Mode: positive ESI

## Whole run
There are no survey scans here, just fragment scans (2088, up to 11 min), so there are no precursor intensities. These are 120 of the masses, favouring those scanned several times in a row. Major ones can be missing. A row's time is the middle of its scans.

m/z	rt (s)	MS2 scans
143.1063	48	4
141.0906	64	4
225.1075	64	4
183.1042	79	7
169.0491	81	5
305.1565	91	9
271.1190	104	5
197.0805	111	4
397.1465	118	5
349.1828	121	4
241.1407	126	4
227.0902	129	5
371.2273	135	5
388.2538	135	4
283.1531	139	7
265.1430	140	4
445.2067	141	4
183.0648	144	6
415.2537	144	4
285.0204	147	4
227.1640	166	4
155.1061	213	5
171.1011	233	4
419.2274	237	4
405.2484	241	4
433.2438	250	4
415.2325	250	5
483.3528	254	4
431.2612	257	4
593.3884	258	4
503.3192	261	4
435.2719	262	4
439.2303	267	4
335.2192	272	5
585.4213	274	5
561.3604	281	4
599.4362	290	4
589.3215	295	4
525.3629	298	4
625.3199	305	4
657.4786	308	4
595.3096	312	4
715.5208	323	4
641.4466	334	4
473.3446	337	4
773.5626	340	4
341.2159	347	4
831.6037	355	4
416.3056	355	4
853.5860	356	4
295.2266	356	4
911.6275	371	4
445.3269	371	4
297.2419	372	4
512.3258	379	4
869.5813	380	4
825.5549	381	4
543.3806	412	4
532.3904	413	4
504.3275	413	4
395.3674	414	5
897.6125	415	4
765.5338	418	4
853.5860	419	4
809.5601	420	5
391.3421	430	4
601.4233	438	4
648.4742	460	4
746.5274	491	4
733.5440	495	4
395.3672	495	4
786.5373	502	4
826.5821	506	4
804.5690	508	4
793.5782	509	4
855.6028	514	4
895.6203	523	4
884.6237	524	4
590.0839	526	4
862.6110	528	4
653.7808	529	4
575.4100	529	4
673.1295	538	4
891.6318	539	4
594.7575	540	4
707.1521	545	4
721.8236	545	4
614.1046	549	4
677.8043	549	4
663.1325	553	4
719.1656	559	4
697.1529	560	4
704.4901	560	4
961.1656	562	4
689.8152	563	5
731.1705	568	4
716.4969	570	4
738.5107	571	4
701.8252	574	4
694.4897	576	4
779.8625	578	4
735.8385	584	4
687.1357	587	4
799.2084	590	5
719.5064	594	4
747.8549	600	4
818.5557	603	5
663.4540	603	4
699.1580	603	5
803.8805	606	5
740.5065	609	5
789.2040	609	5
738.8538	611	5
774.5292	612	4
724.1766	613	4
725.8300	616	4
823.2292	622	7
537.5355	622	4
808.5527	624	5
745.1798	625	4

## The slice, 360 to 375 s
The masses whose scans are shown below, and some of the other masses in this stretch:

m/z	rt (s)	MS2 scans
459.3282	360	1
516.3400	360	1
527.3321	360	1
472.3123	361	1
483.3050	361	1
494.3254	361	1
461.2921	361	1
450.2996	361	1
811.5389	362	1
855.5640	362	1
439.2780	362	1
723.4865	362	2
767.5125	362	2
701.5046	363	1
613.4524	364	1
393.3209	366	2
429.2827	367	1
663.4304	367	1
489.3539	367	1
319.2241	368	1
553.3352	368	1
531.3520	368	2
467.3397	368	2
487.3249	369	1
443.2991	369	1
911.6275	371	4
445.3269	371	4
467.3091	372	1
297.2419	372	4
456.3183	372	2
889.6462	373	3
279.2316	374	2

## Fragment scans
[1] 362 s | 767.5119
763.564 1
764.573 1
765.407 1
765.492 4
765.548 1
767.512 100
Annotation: Ion formula probably C37H76NaO14+. This ion alone may not settle the call.

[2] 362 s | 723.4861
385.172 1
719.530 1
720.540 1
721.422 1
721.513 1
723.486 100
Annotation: Composition C35H72NaO13+; not identified further. This ion alone may not settle the call.

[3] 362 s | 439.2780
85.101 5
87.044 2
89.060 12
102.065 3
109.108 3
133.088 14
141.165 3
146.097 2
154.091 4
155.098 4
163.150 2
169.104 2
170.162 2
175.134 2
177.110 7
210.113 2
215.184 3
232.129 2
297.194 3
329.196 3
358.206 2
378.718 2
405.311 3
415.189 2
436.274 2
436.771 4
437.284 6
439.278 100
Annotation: Low-mass fragments fit 87.044 C4H7O2+, 85.101 C6H13+.

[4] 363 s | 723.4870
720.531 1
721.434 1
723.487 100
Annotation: Ion formula probably C35H72NaO13+. This ion alone may not settle the call.

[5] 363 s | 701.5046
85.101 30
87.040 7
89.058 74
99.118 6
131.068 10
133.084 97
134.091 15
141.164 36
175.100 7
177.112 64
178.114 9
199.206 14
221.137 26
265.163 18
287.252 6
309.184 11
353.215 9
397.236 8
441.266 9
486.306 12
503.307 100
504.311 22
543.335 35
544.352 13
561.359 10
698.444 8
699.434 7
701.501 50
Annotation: Ion formula probably C35H73O13+. This ion alone may not settle the call.
Peak assignments: 85.101 = C6H13+; 141.164 = C10H21+; 177.112 = C8H17O4+; 199.206 = C13H27O+; 221.137 = C10H21O5+; 309.184 = C21H25O2+; 503.307 = C22H47O12+; 543.335 = C25H51O12+; 701.501 = precursor

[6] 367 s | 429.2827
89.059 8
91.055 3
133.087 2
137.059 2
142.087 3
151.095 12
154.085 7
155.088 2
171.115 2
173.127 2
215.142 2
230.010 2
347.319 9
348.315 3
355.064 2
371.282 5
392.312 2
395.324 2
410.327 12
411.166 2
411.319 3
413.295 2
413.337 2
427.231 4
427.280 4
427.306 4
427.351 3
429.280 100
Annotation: Low-mass fragments fit 89.059 C4H9O2+.

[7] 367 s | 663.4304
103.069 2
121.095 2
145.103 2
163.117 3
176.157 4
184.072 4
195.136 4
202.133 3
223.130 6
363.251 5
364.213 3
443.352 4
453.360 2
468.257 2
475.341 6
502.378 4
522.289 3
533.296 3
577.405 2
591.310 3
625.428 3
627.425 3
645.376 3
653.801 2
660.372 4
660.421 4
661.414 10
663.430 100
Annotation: No annotation.

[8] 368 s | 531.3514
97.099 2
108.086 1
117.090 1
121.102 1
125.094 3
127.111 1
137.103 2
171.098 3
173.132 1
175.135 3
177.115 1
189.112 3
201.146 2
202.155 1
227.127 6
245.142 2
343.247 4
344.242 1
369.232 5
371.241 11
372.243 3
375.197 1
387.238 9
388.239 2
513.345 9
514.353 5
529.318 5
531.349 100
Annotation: Ion formula probably C26H52NaO9+. This ion alone may not settle the call.

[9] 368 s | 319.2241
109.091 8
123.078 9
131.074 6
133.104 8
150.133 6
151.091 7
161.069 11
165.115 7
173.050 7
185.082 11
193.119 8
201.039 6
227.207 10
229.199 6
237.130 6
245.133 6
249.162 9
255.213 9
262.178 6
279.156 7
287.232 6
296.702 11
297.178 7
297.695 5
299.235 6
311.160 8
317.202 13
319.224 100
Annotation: Composition C18H32NaO3+; not identified further. This ion alone may not settle the call.

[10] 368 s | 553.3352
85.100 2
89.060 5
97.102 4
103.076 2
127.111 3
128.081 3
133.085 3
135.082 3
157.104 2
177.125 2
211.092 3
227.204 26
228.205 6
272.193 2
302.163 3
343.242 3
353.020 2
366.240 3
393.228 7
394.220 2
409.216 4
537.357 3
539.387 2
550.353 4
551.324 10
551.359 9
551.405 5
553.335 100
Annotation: Ion formula probably C30H49O9+. A better scan would help confirm this.

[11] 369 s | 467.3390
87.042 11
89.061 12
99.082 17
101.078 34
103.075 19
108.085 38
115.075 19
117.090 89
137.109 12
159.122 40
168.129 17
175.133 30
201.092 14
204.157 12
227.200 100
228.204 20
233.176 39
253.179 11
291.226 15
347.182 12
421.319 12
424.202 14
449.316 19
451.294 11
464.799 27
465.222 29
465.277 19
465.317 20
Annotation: Ion formula probably C27H47O6+. A better scan would help confirm this.

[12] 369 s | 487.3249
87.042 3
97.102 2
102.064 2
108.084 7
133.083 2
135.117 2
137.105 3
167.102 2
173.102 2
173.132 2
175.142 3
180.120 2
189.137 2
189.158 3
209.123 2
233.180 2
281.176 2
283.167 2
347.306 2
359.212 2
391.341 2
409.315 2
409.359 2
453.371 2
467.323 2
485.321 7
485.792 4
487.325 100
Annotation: Ion formula probably C24H48NaO8+. This ion alone may not settle the call.

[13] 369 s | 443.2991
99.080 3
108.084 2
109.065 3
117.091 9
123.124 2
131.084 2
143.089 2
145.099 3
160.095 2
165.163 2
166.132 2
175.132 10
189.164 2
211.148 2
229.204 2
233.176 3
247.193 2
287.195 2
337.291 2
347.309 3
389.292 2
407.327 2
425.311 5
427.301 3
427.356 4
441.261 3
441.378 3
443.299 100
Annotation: Low-mass fragments fit 165.163 C12H21+, 117.091 C6H13O2+, 109.065 C7H9O+, 99.080 C6H11O+.

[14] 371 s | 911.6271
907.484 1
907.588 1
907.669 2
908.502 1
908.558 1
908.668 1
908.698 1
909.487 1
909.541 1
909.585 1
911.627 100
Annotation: Ion formula probably C45H92NaO16+. This ion alone may not settle the call.

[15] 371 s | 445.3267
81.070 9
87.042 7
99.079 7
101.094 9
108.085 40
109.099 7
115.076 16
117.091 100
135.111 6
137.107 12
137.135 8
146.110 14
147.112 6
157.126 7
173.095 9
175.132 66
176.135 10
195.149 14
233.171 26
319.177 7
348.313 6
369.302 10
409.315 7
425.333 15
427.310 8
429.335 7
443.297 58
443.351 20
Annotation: Low-mass fragments fit 137.107 C8H13N2+, 117.091 C6H13O2+, 115.076 C6H11O2+, 81.070 C6H9+.

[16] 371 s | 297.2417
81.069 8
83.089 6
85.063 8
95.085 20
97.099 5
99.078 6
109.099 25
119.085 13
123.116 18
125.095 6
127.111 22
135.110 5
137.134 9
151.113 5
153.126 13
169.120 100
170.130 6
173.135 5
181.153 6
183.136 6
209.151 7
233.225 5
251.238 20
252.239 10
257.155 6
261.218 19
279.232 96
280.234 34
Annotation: Composition C18H33O3+; not identified further. A better scan would help confirm this.

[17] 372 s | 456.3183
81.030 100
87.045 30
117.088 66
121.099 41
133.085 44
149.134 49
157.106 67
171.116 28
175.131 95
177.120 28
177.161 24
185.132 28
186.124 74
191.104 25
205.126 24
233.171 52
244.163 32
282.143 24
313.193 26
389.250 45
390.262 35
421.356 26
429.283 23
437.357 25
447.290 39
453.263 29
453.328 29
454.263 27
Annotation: Ion formula probably C21H46NO9+. A better scan would help confirm this. Much of the strong signal is not assigned to this ion.

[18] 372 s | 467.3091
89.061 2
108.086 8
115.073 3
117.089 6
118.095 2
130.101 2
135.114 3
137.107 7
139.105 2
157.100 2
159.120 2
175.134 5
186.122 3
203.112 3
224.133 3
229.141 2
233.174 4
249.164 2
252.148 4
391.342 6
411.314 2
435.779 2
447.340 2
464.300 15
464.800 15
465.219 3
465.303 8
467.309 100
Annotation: Low-mass fragments fit 157.100 C12H13+, 137.107 C8H13N2+.

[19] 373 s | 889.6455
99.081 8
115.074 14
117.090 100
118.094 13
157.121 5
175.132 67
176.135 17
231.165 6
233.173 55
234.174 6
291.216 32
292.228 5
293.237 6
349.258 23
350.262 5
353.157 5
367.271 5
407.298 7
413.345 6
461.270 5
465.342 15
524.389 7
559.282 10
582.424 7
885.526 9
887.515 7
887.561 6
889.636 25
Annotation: [M+H]+ of C45H92O16; best candidate, uncertain: CC(O)COC(C)COC(C)COC(C)COC(C)COC(C)COC(C)COC(C)COC(C)COC(C)COC(C)COC(C)COC(C)COC(C)COC(C)CO. A better scan would help confirm this.
Ranked candidates for C45H92O16 [M+H]+: 65% CC(O)COC(C)COC(C)COC(C)COC(C)COC(C)COC(C)COC(C)COC(C)COC(C)COC(C)COC(C)COC(C)COC(C)COC(C)CO; 35% something else
Peak assignments: 99.081 = C6H11O+; 117.090 = C6H13O2+; 157.121 = C9H17O2+; 175.132 = C9H19O3+; 291.216 = C15H31O5+; 349.258 = C18H37O6+; 465.342 = C24H49O8+; 889.636 = precursor

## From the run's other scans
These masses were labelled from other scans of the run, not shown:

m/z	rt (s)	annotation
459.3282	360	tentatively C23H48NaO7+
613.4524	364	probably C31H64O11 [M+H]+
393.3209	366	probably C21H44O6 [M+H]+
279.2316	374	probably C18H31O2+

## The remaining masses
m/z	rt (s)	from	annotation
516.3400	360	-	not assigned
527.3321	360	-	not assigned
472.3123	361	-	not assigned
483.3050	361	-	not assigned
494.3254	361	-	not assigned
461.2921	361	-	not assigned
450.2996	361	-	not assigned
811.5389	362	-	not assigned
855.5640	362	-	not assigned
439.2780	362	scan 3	not assigned
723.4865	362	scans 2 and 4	probably C35H72NaO13+
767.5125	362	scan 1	tentatively C37H76NaO14+
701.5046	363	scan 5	tentatively C35H73O13+
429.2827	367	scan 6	not assigned
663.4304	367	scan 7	not assigned
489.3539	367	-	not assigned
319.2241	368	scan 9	probably C18H32NaO3+
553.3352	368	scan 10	tentatively C30H49O9+
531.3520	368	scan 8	tentatively C26H52NaO9+
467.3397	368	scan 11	tentatively C27H47O6+
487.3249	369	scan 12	tentatively C24H48NaO8+
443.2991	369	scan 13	not assigned
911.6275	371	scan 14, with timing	probably [M+Na]+ of the molecule that gives 889.6462 (C45H92O16), usually a lab contaminant
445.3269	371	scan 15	not assigned
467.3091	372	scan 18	not assigned
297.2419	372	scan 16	probably C18H33O3+
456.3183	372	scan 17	tentatively C21H46NO9+ (the spectrum may be mixed)
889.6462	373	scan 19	tentatively CC(O)COC(C)COC(C)COC(C)COC(C)COC(C)COC(C)COC(C)COC(C)COC(C)COC(C)COC(C)COC(C)COC(C)COC(C)CO, C45H92O16 [M+H]+, usually a lab contaminant

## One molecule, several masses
- At 373 s, 2 masses probably come from one molecule, tentatively CC(O)COC(C)COC(C)COC(C)COC(C)COC(C)COC(C)COC(C)COC(C)COC(C)COC(C)COC(C)COC(C)COC(C)COC(C)CO (C45H92O16), usually a lab contaminant: 889.6462 [M+H]+ and 911.6275 [M+Na]+.